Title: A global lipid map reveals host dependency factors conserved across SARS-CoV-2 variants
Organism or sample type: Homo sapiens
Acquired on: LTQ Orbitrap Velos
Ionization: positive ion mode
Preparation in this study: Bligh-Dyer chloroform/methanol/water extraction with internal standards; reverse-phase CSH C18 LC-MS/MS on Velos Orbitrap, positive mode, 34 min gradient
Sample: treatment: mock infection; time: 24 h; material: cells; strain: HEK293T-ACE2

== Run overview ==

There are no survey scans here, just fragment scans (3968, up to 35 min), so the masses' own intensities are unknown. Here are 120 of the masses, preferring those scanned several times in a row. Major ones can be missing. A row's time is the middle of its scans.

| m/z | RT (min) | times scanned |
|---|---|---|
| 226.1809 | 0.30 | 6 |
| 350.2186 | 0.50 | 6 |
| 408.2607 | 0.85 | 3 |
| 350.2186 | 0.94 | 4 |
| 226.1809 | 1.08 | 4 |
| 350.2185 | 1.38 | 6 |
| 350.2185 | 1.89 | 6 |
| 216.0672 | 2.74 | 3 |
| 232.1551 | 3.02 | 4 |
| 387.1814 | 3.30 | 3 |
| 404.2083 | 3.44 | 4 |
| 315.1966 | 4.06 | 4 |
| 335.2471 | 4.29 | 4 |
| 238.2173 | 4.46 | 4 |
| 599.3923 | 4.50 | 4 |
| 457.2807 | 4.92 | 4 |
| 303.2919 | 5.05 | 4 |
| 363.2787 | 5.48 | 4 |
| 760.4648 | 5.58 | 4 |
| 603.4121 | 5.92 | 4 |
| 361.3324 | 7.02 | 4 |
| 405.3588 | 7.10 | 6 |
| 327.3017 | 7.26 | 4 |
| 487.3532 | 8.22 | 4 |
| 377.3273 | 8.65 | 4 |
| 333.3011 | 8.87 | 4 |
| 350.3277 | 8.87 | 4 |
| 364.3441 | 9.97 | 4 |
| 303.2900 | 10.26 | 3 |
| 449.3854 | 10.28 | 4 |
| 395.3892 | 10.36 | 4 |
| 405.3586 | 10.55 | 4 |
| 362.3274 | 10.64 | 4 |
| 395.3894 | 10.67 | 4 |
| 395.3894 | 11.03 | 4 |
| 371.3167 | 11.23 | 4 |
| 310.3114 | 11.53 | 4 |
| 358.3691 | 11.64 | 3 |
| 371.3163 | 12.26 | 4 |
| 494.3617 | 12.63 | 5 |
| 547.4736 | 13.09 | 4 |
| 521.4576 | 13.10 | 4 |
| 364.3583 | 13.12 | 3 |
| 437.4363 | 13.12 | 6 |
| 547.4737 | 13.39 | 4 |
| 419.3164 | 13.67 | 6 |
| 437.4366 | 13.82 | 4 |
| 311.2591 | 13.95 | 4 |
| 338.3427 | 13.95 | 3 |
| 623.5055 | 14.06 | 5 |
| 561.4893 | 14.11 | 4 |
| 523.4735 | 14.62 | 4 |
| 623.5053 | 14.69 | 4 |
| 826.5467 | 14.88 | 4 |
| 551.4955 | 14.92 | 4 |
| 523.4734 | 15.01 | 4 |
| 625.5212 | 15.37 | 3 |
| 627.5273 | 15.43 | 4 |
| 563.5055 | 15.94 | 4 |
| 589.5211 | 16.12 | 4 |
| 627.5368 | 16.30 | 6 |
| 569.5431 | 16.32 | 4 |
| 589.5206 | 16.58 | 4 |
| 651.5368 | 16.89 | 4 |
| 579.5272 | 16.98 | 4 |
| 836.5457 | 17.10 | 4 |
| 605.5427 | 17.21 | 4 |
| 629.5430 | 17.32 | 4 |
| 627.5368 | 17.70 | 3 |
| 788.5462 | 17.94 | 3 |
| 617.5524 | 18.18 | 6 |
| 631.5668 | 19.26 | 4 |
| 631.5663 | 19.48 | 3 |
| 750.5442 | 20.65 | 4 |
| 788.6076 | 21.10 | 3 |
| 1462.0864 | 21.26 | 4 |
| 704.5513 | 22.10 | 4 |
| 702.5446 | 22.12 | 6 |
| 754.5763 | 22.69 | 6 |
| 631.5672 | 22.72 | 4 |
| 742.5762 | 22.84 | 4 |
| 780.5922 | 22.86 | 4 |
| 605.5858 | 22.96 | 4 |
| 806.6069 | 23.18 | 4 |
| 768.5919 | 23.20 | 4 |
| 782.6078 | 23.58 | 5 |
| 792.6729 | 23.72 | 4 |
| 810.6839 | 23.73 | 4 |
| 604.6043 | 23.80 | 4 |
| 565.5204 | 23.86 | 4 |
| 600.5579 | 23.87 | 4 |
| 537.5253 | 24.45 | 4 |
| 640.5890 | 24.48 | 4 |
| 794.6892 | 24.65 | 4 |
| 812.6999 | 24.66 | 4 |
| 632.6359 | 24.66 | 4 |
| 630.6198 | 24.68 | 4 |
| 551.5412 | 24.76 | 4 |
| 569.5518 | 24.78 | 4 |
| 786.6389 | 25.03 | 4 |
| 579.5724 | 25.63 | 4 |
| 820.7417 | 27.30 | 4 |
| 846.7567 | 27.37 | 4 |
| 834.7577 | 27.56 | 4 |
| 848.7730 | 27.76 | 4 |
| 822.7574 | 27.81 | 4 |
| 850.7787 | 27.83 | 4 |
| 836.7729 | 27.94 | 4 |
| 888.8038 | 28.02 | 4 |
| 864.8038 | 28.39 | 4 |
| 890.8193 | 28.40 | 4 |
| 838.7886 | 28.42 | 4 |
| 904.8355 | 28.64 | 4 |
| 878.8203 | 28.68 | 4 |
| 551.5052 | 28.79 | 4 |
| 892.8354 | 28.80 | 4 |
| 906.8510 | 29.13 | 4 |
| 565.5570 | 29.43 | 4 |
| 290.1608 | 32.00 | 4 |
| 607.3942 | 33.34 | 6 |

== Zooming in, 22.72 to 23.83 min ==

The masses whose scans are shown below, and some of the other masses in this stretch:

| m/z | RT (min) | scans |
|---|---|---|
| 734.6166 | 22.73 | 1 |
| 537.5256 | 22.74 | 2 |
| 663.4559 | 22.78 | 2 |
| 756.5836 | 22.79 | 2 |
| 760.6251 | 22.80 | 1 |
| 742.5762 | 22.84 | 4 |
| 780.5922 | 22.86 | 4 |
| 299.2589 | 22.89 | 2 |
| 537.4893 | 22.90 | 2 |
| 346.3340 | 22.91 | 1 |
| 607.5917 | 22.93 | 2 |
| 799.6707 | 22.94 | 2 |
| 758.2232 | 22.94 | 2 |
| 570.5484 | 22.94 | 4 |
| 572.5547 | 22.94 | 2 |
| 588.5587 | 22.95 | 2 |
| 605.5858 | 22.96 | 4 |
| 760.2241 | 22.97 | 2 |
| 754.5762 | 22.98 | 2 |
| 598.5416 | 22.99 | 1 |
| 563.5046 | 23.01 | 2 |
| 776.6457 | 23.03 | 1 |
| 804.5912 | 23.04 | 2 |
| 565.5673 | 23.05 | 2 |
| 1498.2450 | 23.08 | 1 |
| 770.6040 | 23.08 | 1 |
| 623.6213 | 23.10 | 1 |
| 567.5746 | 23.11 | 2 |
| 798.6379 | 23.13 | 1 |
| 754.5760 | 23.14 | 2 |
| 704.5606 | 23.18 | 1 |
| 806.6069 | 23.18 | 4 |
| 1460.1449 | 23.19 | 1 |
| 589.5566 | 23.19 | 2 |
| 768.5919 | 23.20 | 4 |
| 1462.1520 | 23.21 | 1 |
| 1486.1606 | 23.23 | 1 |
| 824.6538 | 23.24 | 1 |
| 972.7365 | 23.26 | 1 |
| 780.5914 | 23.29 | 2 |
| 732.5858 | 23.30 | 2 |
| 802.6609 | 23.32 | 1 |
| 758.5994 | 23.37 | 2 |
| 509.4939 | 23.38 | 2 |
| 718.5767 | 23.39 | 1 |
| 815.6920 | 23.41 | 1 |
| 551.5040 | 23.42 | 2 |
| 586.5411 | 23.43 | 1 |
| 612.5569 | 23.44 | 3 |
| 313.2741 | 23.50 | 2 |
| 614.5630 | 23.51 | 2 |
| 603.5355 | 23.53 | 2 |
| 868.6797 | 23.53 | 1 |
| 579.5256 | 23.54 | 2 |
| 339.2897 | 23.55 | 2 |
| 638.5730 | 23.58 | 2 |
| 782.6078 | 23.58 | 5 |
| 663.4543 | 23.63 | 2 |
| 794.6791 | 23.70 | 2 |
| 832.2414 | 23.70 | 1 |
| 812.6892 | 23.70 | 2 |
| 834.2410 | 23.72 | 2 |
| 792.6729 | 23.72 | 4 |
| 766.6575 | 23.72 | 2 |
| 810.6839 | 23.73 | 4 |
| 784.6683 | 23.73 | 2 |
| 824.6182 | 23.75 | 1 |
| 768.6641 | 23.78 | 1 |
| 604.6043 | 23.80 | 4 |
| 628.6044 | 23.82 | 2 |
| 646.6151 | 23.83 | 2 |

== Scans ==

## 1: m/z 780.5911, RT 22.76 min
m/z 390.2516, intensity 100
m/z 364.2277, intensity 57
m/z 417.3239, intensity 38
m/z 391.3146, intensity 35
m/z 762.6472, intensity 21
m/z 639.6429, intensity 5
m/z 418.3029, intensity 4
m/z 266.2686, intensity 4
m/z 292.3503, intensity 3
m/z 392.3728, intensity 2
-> Tentative composition C45H83NO7P+.

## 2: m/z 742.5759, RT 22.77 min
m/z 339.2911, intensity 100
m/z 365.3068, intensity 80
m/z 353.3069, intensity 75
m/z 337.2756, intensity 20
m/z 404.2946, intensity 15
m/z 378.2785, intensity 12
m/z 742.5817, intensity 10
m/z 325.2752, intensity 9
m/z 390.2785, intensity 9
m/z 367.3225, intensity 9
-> Tentative composition C42H81NO7P+.
Peak formulas, by exact mass: 325.2752: C20H37O3+; 337.2756: C21H37O3+; 339.2911: C21H39O3+; 353.3069: C22H41O3+; 365.3068: C23H41O3+; 367.3225: C23H43O3+; 378.2785: C19H41NO4P+; 390.2785: C20H41NO4P+; 742.5817: C42H81NO7P+ (precursor)

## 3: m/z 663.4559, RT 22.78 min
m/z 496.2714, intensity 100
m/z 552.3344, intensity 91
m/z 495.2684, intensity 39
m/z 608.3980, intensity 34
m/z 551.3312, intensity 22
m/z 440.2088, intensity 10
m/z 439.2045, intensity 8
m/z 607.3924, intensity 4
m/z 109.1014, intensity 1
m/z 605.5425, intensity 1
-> Likely Tris(2,4-di-tert-butylphenyl)phosphate, CC(C)(C)c1ccc(OP(=O)(Oc2ccc(C(C)(C)C)cc2C(C)(C)C)Oc2ccc(C(C)(C)C)cc2C(C)(C)C)c(C(C)(C)C)c1 (C42H63O4P, [M+H]+).

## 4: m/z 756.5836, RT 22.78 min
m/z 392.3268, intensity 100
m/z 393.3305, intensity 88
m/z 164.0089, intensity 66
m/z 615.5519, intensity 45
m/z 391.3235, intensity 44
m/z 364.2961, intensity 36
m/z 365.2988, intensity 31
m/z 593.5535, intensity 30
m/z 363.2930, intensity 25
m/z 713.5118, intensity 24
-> Tentative composition C43H81NO7P+. What was isolated is the M+2 isotope of that ion.

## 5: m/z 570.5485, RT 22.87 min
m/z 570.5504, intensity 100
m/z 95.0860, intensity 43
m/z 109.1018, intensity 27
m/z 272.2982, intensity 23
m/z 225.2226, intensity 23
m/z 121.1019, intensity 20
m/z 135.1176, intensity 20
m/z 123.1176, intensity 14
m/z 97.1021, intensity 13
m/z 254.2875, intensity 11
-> Tentative composition C35H72NO4+. A better scan would help confirm this.
Peak formulas, by exact mass: 95.0860: C7H11+; 97.1021: C7H13+; 109.1018: C8H13+; 121.1019: C9H13+; 123.1176: C9H15+; 135.1176: C10H15+; 225.2226: C15H29O+; 570.5504: C35H72NO4+ (precursor)

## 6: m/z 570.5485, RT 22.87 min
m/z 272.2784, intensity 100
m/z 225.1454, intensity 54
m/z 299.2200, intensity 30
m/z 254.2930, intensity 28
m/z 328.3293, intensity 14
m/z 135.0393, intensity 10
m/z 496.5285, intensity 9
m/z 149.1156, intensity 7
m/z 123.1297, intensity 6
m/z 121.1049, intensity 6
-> Tentative composition C35H72NO4+. A better scan would help confirm this. Much of the strong signal is not assigned to this ion.

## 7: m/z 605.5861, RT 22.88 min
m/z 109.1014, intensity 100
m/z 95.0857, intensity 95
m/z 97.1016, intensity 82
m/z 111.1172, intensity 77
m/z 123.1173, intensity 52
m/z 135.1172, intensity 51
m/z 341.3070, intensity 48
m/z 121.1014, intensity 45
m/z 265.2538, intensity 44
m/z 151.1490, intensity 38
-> Formula candidates: C40H77O3+, score 0.39. Low-mass fragments fit 151.1490 C11H19+, 135.1172 C10H15+, 123.1173 C9H15+, 121.1014 C9H13+, 111.1172 C8H15+, 109.1014 C8H13+, 97.1016 C7H13+, 95.0857 C7H11+.

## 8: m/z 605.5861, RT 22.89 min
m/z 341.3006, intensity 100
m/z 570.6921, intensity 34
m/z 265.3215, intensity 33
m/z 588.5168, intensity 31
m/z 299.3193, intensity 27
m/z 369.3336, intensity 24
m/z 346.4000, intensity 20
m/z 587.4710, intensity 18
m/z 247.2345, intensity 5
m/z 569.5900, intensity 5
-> Likely inorganic or metal-containing ion. A better scan would help confirm this.

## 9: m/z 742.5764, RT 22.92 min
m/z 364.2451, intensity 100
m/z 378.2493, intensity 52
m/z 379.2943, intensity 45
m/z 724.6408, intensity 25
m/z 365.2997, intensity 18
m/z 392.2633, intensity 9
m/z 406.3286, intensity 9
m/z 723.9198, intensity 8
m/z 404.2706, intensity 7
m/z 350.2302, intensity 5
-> Tentative composition C42H81NO7P+.

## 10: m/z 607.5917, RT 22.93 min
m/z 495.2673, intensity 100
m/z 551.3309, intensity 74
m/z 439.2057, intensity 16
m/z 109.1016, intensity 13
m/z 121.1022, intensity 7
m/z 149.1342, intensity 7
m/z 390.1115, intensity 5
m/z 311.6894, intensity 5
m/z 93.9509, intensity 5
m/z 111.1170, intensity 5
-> Low-mass fragments fit 121.1022 C9H13+, 111.1170 C8H15+, 109.1016 C8H13+.

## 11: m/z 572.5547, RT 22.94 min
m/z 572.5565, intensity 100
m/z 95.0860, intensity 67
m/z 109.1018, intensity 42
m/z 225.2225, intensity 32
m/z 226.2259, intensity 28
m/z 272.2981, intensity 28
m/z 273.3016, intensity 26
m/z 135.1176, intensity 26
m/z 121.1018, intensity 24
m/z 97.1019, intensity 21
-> Low-mass fragments fit 135.1176 C10H15+, 121.1018 C9H13+, 109.1018 C8H13+, 97.1019 C7H13+, 95.0860 C7H11+.

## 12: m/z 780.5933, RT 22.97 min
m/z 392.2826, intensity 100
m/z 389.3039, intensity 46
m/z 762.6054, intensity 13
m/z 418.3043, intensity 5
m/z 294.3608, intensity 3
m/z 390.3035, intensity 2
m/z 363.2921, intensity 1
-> Tentative composition C45H83NO7P+. Class: Glycerophospholipids.
Peak formulas, by exact mass: 392.2826: C23H38NO4+

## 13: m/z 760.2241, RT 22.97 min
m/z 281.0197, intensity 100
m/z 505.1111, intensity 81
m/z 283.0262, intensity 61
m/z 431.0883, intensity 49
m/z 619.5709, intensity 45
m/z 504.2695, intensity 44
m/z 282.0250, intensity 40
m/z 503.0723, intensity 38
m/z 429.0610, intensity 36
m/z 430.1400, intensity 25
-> Likely siloxane background ion. A better scan would help confirm this.

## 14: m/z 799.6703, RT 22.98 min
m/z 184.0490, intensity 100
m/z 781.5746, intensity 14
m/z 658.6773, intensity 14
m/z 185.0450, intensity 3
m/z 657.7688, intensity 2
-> Composition C46H92N2O6P+; not identified further. A better scan would help confirm this.

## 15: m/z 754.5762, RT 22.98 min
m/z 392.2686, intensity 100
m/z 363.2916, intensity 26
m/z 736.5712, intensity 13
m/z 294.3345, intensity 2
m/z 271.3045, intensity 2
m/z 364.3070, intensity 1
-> Tentative composition C43H81NO7P+.
Peak formulas, by exact mass: 363.2916: C23H39O3+

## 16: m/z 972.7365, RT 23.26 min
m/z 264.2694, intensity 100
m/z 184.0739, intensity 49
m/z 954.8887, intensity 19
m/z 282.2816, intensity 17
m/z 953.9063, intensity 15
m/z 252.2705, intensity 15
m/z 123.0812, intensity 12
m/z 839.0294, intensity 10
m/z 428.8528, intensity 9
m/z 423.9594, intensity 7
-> Low-mass fragments fit 123.0812 C8H11O+.

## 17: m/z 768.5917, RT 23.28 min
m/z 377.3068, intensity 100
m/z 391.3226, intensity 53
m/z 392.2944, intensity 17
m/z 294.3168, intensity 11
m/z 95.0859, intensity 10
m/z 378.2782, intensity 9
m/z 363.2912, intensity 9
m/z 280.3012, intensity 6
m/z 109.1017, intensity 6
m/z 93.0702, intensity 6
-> Composition C44H83NO7P+; not identified further.
Peak formulas, by exact mass: 93.0702: C7H9+; 95.0859: C7H11+; 109.1017: C8H13+; 280.3012: C19H38N+; 294.3168: C20H40N+; 363.2912: C23H39O3+; 377.3068: C24H41O3+; 378.2782: C19H41NO4P+; 391.3226: C25H43O3+; 392.2944: C20H43NO4P+

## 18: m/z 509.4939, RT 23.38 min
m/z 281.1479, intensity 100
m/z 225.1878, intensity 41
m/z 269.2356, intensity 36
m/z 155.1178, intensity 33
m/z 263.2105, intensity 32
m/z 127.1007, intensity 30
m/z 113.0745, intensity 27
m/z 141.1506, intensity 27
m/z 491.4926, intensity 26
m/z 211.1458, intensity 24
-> Tentative composition C33H65O3+. A better scan would help confirm this. Much of the strong signal is not assigned to this ion.

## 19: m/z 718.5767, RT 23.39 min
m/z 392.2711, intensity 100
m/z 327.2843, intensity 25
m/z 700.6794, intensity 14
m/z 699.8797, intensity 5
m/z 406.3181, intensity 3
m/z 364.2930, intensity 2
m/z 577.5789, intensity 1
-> Tentative composition C40H81NO7P+. Class: Glycerophospholipids.

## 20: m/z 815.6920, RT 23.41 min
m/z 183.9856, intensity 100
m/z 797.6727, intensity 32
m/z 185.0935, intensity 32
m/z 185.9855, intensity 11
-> Tentative composition C47H94N2O6P+. What was isolated is the M+2 isotope of that ion.

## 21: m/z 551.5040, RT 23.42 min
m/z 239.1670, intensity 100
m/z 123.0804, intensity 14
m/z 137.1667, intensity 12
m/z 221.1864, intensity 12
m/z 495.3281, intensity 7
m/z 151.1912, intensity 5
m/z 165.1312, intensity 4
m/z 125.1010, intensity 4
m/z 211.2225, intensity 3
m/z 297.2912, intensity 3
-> Composition C35H67O4+; not identified further. A better scan would help confirm this. Much of the strong signal is not assigned to this ion.

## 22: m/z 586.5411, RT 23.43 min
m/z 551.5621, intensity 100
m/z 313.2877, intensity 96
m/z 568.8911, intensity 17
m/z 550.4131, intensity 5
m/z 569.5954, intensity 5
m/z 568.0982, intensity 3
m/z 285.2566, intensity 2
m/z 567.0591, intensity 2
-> Tentative composition C35H72NO5+. A better scan would help confirm this. Much of the strong signal is not assigned to this ion.

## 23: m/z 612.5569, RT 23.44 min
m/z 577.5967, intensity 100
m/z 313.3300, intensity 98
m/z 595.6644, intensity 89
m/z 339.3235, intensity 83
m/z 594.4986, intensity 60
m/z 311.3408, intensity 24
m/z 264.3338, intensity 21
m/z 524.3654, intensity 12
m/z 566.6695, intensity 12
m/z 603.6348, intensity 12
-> Tentative composition C37H74NO5+.

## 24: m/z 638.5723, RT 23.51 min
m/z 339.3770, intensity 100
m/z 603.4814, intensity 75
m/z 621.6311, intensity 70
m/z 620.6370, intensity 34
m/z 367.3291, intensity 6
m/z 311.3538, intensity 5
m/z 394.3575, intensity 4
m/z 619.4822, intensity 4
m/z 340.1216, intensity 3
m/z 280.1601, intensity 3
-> Tentative composition C39H76NO5+. A better scan would help confirm this. Much of the strong signal is not assigned to this ion.

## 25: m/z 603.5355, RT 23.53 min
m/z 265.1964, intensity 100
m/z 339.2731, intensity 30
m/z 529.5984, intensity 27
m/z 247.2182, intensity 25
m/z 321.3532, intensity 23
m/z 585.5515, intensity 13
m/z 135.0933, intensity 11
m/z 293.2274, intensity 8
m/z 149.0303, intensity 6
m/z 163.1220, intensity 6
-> Tentative composition C39H71O4+. A better scan would help confirm this.
Peak formulas, by exact mass: 265.1964: C20H25+; 293.2274: C22H29+; 321.3532: C23H45+

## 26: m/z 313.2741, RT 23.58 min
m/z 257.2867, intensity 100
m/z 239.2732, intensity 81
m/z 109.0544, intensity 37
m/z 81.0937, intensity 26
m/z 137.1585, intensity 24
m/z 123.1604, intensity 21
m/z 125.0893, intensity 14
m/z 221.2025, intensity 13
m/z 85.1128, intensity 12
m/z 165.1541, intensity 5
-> Tentative composition C19H37O3+. A better scan would help confirm this. Much of the strong signal is not assigned to this ion.

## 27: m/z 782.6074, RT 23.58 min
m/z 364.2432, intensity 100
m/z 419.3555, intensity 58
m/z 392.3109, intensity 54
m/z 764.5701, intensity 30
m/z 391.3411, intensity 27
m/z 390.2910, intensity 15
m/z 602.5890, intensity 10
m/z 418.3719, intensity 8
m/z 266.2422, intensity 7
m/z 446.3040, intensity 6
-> Tentative composition C45H85NO7P+.

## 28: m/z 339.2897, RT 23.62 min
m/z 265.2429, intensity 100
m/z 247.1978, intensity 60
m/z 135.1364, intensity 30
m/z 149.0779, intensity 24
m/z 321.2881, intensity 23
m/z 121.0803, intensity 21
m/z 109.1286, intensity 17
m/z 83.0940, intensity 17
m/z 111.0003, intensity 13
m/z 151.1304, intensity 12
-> Tentative composition C21H39O3+. A better scan would help confirm this. Much of the strong signal is not assigned to this ion.

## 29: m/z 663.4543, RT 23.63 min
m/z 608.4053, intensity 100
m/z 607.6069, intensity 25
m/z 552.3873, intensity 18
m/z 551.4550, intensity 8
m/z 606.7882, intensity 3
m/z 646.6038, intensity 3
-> Composition C42H64O4P+; not identified further. A better scan would help confirm this. Much of the strong signal is not assigned to this ion.

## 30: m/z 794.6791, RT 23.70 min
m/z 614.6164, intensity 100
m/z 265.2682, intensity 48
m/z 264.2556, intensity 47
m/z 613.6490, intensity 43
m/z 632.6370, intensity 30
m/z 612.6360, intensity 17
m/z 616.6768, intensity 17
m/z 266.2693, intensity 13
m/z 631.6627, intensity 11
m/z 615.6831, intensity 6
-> Composition C48H90NO7+; not identified further. What was isolated is the M+2 isotope of that ion.

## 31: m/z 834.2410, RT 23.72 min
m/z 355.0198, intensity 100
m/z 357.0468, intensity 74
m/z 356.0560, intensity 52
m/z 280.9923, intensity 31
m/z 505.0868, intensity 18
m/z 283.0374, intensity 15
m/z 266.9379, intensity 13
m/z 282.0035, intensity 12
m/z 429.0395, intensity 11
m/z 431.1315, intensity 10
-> Likely siloxane background ion. A better scan would help confirm this.

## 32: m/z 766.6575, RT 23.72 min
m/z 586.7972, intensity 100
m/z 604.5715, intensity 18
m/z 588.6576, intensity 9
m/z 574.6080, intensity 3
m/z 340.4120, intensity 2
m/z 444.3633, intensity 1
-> Tentative composition C46H88NO7+. Much of the strong signal is not assigned to this ion.

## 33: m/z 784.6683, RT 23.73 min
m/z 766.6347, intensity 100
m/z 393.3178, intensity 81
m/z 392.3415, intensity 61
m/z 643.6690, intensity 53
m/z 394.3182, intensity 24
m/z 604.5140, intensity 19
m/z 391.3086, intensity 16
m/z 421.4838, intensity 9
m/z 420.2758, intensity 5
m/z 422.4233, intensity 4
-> A weak lead: HexCer 40:0;O3, C46H91NO9, [M+H-H2O]+.
Peak formulas, by exact mass: 391.3086: C24H41NO3+•; 393.3178: C28H41O+; 420.2758: C24H38NO5+; 766.6347: C46H86O8+•

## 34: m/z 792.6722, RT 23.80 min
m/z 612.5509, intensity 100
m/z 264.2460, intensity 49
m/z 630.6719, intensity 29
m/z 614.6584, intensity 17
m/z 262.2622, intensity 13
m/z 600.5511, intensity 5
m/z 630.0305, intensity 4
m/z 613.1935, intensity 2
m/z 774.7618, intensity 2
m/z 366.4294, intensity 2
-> Probably HexCer 42:2;O2, C48H91NO8, as [M+H-H2O]+. A better scan would help confirm this.
Peak formulas, by exact mass: 612.5509: C41H72O3+•

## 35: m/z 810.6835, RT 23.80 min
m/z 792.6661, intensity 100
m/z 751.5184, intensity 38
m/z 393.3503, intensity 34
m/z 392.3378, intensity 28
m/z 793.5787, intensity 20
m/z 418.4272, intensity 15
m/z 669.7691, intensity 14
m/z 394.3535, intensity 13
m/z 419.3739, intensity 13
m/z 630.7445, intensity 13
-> Tentative composition C48H92NO8+.

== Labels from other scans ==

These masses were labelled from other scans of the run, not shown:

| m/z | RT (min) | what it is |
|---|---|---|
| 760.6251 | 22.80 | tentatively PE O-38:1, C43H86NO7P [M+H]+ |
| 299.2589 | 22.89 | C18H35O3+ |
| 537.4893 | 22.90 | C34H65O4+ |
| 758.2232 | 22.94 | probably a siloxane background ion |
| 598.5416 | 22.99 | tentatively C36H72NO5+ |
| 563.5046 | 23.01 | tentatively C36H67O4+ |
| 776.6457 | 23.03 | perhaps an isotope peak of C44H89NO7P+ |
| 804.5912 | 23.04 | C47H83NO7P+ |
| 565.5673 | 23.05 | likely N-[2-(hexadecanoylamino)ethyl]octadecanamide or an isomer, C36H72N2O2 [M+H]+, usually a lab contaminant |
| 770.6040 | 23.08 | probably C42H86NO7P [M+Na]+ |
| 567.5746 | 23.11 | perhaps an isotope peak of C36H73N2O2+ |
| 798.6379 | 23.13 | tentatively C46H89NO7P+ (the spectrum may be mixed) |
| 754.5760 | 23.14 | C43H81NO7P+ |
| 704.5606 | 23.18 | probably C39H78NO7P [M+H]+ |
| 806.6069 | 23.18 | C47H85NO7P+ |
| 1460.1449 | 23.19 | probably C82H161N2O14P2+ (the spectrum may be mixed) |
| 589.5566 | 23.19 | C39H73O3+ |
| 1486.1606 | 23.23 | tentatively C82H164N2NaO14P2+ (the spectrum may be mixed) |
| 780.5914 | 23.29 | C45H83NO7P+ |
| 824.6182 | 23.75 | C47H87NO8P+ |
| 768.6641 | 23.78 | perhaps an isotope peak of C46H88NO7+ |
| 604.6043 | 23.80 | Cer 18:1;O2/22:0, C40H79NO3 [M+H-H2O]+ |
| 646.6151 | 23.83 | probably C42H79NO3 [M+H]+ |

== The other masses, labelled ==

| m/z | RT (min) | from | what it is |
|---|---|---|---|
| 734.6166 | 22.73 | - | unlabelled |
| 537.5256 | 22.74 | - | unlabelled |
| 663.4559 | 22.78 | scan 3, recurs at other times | likely Tris(2,4-di-tert-butylphenyl)phosphate, C42H63O4P [M+H]+, usually a lab contaminant (perhaps background, or a peak's tail) |
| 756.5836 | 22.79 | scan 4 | perhaps an isotope peak of C43H81NO7P+ |
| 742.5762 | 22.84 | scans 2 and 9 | tentatively C42H81NO7P+ |
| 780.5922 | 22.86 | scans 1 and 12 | tentatively C45H83NO7P+ |
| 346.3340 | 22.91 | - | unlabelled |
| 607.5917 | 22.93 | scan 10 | unlabelled |
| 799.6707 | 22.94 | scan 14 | probably C46H92N2O6P+ |
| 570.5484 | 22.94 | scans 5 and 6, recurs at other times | tentatively C35H72NO4+ (perhaps background, or a peak's tail) |
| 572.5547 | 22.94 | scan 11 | unlabelled |
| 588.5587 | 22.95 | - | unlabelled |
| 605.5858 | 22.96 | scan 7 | unlabelled |
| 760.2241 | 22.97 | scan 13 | probably a siloxane background ion |
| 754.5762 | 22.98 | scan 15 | tentatively C43H81NO7P+ |
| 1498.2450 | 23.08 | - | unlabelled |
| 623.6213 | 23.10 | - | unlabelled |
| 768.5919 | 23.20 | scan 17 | C44H83NO7P+ |
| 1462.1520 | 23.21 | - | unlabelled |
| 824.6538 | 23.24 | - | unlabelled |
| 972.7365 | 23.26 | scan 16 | unlabelled |
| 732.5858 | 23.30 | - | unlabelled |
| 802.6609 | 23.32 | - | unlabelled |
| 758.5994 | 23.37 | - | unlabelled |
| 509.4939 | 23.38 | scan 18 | tentatively C33H65O3+ (the spectrum may be mixed) |
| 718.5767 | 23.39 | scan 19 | tentatively C40H81NO7P+ |
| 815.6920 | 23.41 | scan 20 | perhaps an isotope peak of C47H94N2O6P+ |
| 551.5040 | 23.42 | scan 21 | probably C35H67O4+ (the spectrum may be mixed) |
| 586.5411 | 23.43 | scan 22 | tentatively C35H72NO5+ (the spectrum may be mixed) |
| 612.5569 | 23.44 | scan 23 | tentatively C37H74NO5+ |
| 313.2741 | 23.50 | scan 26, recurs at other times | tentatively C19H37O3+ (the spectrum may be mixed) (perhaps background, or a peak's tail) |
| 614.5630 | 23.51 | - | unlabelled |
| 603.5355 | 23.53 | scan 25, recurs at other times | tentatively C39H71O4+ (perhaps background, or a peak's tail) |
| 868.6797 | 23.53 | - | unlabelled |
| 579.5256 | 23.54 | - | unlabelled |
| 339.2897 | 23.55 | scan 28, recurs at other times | tentatively C21H39O3+ (the spectrum may be mixed) (perhaps background, or a peak's tail) |
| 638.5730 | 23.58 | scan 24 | tentatively C39H76NO5+ (the spectrum may be mixed) |
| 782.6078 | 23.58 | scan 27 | tentatively C45H85NO7P+ |
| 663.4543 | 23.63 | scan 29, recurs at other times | probably C42H64O4P+ (the spectrum may be mixed) (perhaps background, or a peak's tail) |
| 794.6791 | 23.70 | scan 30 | perhaps an isotope peak of C48H90NO7+ |
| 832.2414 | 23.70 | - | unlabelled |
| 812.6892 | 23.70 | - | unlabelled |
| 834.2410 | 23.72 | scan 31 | probably a siloxane background ion |
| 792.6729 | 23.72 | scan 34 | likely HexCer 42:2;O2, C48H91NO8 [M+H-H2O]+ |
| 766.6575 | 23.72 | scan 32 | tentatively C46H88NO7+ (the spectrum may be mixed) |
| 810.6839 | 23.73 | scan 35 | tentatively C48H92NO8+ |
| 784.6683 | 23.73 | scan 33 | tentatively HexCer 40:0;O3, C46H91NO9 [M+H-H2O]+ |
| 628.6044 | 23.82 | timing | probably [M+H-H2O]+ of the molecule that gives 646.6151 (C42H79NO3) |

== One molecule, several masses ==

- At 23.83 min, 2 masses probably come from one molecule, C42H79NO3: 646.6151 [M+H]+ and 628.6044 [M+H-H2O]+.